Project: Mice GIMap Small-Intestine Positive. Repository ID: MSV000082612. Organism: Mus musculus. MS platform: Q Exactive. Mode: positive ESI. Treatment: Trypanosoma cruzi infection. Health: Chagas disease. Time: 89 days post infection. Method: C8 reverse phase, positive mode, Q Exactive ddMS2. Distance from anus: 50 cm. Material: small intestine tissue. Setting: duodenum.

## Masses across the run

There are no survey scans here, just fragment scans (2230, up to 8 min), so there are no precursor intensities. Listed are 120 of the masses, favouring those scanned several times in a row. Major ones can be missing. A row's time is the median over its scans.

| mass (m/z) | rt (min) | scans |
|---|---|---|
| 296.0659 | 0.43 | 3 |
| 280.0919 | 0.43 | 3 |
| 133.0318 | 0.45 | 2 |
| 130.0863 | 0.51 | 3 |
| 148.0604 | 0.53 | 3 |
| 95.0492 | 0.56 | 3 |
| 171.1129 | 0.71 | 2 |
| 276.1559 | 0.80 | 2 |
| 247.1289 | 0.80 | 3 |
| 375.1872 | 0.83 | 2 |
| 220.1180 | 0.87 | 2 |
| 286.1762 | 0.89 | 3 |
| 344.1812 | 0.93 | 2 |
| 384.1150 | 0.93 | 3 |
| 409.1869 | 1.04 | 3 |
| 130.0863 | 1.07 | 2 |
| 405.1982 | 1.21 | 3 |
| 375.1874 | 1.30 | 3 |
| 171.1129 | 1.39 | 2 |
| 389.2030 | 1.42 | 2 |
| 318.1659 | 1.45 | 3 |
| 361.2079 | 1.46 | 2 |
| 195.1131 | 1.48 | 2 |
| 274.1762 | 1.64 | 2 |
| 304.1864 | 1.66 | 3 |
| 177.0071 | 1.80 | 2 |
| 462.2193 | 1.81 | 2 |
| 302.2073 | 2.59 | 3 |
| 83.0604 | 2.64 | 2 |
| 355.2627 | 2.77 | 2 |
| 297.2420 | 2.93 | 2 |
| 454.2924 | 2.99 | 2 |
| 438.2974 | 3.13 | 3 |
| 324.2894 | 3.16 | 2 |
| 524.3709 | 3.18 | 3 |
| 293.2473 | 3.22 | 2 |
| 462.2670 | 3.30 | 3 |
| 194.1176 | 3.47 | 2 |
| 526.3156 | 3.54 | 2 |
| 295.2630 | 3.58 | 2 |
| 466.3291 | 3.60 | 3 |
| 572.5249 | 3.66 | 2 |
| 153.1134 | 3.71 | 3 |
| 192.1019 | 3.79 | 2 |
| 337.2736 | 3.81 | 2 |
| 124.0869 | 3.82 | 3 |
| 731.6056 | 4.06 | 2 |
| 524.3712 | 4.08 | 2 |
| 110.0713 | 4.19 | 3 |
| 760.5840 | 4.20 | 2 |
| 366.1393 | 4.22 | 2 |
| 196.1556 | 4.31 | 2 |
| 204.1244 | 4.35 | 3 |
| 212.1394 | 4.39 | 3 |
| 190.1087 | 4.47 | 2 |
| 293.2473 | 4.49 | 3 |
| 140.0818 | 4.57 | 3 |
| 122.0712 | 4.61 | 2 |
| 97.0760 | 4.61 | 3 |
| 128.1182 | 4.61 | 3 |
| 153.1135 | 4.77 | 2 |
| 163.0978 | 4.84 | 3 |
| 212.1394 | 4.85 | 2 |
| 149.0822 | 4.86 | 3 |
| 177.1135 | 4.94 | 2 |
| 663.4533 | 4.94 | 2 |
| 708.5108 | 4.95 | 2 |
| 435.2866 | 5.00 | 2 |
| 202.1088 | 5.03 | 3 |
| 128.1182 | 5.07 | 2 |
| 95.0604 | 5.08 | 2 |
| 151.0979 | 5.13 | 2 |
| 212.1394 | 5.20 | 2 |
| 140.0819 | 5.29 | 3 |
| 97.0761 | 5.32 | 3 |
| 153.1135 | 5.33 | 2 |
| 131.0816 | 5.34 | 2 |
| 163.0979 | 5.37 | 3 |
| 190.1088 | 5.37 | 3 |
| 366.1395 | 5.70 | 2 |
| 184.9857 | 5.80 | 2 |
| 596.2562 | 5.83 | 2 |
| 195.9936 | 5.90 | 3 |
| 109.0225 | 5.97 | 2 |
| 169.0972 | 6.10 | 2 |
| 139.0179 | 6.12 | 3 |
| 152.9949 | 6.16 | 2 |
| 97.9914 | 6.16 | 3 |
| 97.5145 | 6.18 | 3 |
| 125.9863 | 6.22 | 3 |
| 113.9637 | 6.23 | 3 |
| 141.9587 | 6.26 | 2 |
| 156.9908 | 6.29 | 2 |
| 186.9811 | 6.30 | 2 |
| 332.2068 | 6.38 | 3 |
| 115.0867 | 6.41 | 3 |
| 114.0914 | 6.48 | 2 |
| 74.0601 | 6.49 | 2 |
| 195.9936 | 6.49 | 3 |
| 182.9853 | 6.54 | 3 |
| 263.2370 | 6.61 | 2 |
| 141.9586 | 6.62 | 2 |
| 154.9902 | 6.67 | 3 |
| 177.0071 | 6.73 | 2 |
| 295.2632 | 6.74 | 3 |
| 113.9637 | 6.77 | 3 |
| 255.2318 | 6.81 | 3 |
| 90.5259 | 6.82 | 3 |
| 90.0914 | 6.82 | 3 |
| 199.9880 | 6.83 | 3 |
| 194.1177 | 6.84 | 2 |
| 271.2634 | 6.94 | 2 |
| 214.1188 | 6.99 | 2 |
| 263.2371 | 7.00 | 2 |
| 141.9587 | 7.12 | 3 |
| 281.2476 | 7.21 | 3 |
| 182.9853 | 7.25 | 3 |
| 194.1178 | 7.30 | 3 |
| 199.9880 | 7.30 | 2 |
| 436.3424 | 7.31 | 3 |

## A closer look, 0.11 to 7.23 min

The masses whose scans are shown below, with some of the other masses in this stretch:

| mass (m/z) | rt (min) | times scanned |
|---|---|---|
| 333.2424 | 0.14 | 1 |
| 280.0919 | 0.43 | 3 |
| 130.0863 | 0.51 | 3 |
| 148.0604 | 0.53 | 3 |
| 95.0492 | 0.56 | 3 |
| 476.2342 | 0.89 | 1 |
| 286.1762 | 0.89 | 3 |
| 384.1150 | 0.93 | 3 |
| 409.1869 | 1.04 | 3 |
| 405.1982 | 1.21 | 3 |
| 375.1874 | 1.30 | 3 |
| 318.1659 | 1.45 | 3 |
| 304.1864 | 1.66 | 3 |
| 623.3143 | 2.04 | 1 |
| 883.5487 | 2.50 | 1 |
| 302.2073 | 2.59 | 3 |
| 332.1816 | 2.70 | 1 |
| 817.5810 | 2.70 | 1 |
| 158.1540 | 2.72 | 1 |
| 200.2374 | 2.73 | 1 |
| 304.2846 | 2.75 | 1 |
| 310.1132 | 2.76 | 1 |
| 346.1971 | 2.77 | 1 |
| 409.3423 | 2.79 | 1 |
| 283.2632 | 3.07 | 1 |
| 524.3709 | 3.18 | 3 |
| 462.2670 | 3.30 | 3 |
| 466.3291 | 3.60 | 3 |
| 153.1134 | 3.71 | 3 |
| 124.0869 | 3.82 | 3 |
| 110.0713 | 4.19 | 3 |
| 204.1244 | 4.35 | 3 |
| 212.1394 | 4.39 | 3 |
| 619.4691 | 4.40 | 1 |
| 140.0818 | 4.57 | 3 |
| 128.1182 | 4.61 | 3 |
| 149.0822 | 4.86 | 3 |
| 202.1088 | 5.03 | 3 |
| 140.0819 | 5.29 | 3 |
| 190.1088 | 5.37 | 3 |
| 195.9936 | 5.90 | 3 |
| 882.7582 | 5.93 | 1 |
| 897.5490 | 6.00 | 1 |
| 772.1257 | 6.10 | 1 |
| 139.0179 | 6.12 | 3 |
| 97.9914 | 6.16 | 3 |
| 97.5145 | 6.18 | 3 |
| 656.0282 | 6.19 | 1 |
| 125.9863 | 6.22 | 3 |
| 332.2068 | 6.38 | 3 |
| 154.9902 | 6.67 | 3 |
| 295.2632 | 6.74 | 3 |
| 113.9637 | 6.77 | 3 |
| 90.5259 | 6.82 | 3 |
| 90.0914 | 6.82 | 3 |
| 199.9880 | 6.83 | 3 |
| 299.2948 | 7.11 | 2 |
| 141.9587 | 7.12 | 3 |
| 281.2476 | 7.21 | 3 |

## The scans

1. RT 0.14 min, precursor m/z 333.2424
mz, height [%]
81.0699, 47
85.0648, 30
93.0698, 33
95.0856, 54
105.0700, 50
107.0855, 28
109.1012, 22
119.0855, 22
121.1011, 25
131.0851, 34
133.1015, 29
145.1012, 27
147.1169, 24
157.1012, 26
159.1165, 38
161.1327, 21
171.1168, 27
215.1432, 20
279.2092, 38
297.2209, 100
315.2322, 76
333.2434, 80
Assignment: Assigned ions: 315.2322 C21H31O2+, 297.2209 C21H29O+, 105.0700 C8H9+, 95.0856 C7H11+. Likely formula C21H32O3 ([M+H]+, ion C21H33O3+). Estimated probability 0.93.
Ranked candidates for C21H32O3 [M+H]+: Alfaxalone, CC(=O)C1CCC2C3CCC4CC(O)CCC4(C)C3C(=O)CC12C, p=17%; CC(=O)C1CCC2C3CCC4CC(O)CCC4(C)C3C3OC3C12C, p=7%; 5beta-dihydrodeoxycorticosterone, CC12CCC(=O)CC1CCC1C2CCC2(C)C(C(=O)CO)CCC12, p=3%; something else, p=73%

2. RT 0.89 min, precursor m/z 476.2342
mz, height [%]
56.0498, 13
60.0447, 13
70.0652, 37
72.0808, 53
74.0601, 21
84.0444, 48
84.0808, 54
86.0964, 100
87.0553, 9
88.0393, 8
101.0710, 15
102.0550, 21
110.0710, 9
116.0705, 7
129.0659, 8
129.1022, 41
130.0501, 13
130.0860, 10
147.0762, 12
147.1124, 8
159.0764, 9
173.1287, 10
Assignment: Fragments: 86.0964 C5H12N+, 84.0808 C5H10N+, 72.0808 C4H10N+. Likely formula C19H33N5O9 ([M+H]+, ion C19H34N5O9+). Estimated probability 0.89.

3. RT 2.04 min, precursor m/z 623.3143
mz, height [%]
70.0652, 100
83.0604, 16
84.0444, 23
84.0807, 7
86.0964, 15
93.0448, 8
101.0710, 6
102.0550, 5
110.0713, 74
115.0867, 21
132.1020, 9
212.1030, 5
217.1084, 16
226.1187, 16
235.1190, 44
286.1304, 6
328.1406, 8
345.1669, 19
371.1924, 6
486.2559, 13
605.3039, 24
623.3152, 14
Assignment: Losses from the precursor: H2O to 605.3039. Best ion formula, uncertain: C27H43N8O9+. Estimated probability 0.60.
Ranked candidates for C27H42N8O9 [M+H]+: CCC(C)C(NC(=O)C(CCC(N)=O)NC(=O)C1CCCN1C(=O)C(N)Cc1cnc[nH]1)C(=O)NC(CCC(=O)O)C(=O)O (in silico), p=12%; something else, p=88%

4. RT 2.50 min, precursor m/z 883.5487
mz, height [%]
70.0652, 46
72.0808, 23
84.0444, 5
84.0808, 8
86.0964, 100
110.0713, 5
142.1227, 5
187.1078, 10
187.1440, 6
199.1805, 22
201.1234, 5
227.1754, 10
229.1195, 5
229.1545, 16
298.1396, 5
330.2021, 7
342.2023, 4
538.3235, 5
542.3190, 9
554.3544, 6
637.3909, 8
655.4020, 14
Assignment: Best ion formula, uncertain: C40H76N8NaO12+. This ion alone may not settle the call. Estimated probability 0.57.

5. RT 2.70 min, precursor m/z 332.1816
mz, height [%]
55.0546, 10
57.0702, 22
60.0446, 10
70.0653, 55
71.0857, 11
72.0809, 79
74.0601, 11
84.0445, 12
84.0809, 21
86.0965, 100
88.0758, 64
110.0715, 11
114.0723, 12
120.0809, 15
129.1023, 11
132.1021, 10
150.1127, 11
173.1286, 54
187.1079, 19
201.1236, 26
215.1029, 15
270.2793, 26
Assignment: Likely formula C14H25N3O6 ([M+H]+, ion C14H26N3O6+). Estimated probability 0.99.

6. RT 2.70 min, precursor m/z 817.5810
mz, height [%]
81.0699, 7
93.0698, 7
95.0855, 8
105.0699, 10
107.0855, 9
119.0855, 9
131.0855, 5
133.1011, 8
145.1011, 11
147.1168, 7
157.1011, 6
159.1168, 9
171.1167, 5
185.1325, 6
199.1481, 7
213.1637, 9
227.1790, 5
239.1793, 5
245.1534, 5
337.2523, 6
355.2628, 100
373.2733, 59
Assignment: The ion is C48H81O10+. Estimated probability 1.00. Likely class: Steroids and steroid derivatives.

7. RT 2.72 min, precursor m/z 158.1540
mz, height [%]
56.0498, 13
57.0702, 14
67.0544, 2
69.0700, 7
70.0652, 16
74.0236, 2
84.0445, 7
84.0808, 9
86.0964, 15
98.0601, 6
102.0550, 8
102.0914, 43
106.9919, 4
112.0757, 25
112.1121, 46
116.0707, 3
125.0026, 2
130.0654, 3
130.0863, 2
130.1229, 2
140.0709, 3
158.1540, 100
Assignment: Fragment formulas: 112.1121 C7H14N+, 102.0914 C5H12NO+. Likely formula C9H19NO ([M+H]+, ion C9H20NO+). Estimated probability 0.97.
Ranked candidates for C9H19NO [M+H]+: N,N-dibutylformamide, CCCCN(C=O)CCCC, p=12%; N-(2-methylpropyl)pentanamide, CCCCC(=O)NCC(C)C, p=4%; something else, p=84%

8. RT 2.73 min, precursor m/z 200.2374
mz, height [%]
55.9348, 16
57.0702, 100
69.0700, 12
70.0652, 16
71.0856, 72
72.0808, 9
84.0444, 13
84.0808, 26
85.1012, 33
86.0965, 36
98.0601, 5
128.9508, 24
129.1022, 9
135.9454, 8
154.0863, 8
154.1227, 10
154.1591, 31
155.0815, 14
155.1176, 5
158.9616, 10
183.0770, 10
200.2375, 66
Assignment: Peaks explained: 86.0965 C5H12N+, 85.1012 C6H13+, 72.0808 C4H10N+, 71.0856 C5H11+, 69.0700 C5H9+, 57.0702 C4H9+. The ion is C13H30N+. Estimated probability 1.00. Likely class: Organonitrogen compounds.

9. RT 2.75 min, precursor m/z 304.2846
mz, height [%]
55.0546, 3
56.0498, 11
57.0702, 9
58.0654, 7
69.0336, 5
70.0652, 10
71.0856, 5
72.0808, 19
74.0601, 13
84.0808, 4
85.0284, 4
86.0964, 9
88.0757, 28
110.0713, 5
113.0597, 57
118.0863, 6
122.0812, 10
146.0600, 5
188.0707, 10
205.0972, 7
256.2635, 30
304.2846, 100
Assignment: Fragment formulas: 256.2635 C16H34NO+, 113.0597 C6H9O2+, 88.0757 C4H10NO+, 74.0601 C3H8NO+, 72.0808 C4H10N+, 56.0498 C3H6N+. The ion is C17H38NO3+. Estimated probability 0.99. Likely class: Organonitrogen compounds.

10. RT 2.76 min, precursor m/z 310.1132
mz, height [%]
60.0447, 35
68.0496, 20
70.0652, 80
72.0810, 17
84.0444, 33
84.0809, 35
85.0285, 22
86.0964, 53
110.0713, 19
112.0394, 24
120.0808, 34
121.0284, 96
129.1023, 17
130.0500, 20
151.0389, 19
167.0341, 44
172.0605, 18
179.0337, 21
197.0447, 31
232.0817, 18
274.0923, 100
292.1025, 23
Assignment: Losses from the precursor: H2O to 292.1025, 2 H2O to 274.0923, C6H12O6 to 130.0500. [M+H]+ of C11H19NO9; probably N-acetylneuraminate, CC(=O)NC1C(O)CC(O)(C(=O)O)OC1C(O)C(O)CO or a near isomer. Estimated probability 0.76. Likely class: Organooxygen compounds.
Ranked candidates for C11H19NO9 [M+H]+: N-acetylneuraminate, CC(=O)NC1C(O)CC(O)(C(=O)O)OC1C(O)C(O)CO, p=48%; Aceneuramic acid, CC(=O)NC(C(O)CC(=O)C(=O)O)C(O)C(O)C(O)CO, p=6%; something else, p=46%

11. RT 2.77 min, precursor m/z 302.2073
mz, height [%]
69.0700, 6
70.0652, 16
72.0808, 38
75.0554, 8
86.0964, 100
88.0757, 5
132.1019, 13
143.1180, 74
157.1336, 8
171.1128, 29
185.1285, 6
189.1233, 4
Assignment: Fragments: 143.1180 C7H15N2O+, 86.0964 C5H12N+, 72.0808 C4H10N+. Likely formula C14H27N3O4 ([M+H]+, ion C14H28N3O4+). Estimated probability 0.97.
Ranked candidates for C14H27N3O4 [M+H]+: Ala-Val-Ile, CCC(C)C(NC(=O)C(NC(=O)C(C)N)C(C)C)C(=O)O, p=17%; Ala-Val-Leu, CC(C)CC(NC(=O)C(NC(=O)C(C)N)C(C)C)C(=O)O, p=12%; something else, p=71%

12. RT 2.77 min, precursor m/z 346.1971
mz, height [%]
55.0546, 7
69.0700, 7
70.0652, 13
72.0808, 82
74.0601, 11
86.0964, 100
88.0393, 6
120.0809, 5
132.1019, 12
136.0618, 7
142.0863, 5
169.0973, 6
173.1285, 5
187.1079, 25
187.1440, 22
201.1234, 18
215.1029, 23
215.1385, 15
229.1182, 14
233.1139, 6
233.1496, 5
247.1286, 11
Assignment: Likely formula C15H27N3O6 ([M+H]+, ion C15H28N3O6+). Estimated probability 0.96. Likely class: Polypeptides.
Ranked candidates for C15H27N3O6 [M+H]+: Val-Asp-Ile, CCC(C)C(NC(=O)C(CC(=O)O)NC(=O)C(N)C(C)C)C(=O)O, p=9%; Val-Asp-Leu, CC(C)CC(NC(=O)C(CC(=O)O)NC(=O)C(N)C(C)C)C(=O)O, p=7%; something else, p=84%

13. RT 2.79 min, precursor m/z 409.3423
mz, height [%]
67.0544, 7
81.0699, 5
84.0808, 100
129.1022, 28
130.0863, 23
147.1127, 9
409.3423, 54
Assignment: Likely formula C24H44N2O3 ([M+H]+, ion C24H45N2O3+). Estimated probability 0.98. Likely class: Carboxylic acids and derivatives.

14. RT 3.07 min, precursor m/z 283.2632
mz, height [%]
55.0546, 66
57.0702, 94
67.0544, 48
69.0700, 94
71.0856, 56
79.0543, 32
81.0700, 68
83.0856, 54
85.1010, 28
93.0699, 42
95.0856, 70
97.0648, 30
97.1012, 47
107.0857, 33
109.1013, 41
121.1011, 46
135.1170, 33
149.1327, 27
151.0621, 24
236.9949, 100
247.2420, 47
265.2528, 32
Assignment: Losses from the precursor: H2O to 265.2528, 2 H2O to 247.2420. Fragments with one fitting formula: 95.0856 C7H11+, 81.0700 C6H9+, 69.0700 C5H9+, 57.0702 C4H9+, 55.0546 C4H7+. No confident formula. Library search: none.

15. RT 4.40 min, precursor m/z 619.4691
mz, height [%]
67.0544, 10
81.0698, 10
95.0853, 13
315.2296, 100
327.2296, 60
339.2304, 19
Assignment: Fragments with one fitting formula: 95.0853 C7H11+, 81.0698 C6H9+, 67.0544 C5H7+. Tentative formulas, best first: C39H64NaO4+, score 0.13. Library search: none.

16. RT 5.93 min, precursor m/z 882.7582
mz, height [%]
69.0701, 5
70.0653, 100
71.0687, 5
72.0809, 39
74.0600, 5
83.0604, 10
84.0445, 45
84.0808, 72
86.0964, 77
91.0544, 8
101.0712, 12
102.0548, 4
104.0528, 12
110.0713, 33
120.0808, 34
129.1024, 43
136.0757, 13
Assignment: Fragments with one fitting formula: 129.1024 C6H13N2O+, 86.0964 C5H12N+, 84.0808 C5H10N+, 84.0445 C4H6NO+, 70.0653 C4H8N+. No confident formula. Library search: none.

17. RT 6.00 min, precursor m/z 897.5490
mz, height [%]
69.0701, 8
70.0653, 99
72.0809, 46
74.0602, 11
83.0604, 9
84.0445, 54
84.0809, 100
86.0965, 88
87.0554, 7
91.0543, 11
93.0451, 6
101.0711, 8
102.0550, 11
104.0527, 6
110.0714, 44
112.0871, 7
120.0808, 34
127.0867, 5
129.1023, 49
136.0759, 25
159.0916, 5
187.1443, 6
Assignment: Fragments with one fitting formula: 129.1023 C6H13N2O+, 86.0965 C5H12N+, 84.0809 C5H10N+, 84.0445 C4H6NO+, 70.0653 C4H8N+. No confident formula. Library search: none.

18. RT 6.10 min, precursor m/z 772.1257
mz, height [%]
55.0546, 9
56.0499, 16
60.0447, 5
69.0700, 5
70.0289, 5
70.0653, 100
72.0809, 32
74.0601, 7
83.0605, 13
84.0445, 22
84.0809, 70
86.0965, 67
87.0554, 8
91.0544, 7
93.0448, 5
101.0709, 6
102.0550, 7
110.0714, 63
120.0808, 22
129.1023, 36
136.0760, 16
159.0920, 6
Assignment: Fragments with one fitting formula: 129.1023 C6H13N2O+, 110.0714 C5H8N3+, 86.0965 C5H12N+, 84.0809 C5H10N+, 70.0653 C4H8N+. No confident formula. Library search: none.

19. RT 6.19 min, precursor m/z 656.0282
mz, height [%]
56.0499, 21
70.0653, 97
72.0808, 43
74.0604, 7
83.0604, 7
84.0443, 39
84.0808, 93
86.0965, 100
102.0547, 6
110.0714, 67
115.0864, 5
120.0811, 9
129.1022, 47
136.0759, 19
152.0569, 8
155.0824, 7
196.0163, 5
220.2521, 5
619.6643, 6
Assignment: Fragments with one fitting formula: 129.1022 C6H13N2O+, 110.0714 C5H8N3+, 86.0965 C5H12N+, 84.0808 C5H10N+, 70.0653 C4H8N+. No confident formula. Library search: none.

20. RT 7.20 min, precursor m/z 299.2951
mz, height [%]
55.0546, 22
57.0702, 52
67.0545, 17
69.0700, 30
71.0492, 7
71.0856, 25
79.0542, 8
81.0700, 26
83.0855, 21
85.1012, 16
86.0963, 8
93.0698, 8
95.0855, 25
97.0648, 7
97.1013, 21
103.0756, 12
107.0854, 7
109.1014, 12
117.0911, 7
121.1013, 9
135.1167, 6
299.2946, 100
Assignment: Fragments with one fitting formula: 95.0855 C7H11+, 81.0700 C6H9+, 71.0856 C5H11+, 69.0700 C5H9+, 57.0702 C4H9+. No confident formula. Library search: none.

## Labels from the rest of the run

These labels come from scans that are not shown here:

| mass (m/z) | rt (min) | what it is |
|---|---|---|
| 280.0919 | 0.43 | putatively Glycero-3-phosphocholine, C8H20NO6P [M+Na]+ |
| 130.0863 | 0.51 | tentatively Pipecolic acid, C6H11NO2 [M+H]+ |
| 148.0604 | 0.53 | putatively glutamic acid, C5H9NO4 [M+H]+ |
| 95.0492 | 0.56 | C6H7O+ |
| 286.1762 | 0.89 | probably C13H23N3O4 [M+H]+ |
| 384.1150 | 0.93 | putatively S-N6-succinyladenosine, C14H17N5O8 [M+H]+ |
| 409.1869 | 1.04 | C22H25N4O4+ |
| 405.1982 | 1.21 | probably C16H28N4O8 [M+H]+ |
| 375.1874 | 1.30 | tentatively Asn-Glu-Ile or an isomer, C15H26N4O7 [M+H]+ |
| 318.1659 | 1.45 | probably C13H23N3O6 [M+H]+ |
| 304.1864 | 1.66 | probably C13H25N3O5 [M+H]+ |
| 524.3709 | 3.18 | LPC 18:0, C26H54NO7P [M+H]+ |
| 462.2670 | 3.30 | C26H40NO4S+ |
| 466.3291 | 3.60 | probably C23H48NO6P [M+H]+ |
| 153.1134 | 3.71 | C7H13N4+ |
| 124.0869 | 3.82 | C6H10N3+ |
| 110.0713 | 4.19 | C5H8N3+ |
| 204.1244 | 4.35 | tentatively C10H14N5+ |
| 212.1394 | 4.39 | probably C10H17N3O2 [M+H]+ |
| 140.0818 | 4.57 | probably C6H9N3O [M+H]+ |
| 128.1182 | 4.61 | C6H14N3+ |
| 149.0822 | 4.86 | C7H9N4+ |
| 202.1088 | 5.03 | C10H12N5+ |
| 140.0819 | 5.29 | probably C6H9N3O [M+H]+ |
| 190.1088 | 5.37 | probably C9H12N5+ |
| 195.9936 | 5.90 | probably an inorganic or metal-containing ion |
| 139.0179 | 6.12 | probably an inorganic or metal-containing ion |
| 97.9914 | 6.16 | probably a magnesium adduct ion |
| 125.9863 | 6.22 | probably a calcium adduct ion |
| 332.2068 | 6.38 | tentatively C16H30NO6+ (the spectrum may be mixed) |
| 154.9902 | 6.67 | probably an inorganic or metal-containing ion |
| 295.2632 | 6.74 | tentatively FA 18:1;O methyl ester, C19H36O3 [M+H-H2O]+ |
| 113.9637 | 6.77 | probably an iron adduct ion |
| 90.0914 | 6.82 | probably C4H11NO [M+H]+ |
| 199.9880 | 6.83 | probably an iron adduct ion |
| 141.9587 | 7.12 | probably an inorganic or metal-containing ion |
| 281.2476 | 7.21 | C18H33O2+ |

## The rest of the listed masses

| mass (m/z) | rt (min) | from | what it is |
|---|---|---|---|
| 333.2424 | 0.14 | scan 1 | probably C21H32O3 [M+H]+ |
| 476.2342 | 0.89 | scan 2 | probably C19H33N5O9 [M+H]+ |
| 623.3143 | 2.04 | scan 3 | tentatively C27H43N8O9+ |
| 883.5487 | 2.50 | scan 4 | tentatively C40H76N8NaO12+ |
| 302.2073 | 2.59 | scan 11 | probably C14H27N3O4 [M+H]+ |
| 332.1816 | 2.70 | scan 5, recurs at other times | probably C14H25N3O6 [M+H]+ (perhaps background, or a peak's tail) |
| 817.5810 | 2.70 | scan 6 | C48H81O10+ |
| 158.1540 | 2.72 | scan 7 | probably C9H19NO [M+H]+ |
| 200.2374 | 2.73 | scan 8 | C13H30N+ |
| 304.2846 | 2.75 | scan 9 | C17H38NO3+ |
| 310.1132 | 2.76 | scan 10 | likely N-acetylneuraminate or an isomer, C11H19NO9 [M+H]+ |
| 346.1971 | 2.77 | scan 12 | probably C15H27N3O6 [M+H]+ |
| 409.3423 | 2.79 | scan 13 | probably C24H44N2O3 [M+H]+ |
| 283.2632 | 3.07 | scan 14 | unknown |
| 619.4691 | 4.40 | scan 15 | unknown |
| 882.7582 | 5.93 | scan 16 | unknown |
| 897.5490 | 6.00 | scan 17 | unknown |
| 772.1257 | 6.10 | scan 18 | unknown |
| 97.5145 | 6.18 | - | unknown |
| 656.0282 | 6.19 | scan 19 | unknown |
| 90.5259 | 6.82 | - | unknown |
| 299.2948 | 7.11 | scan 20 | unknown |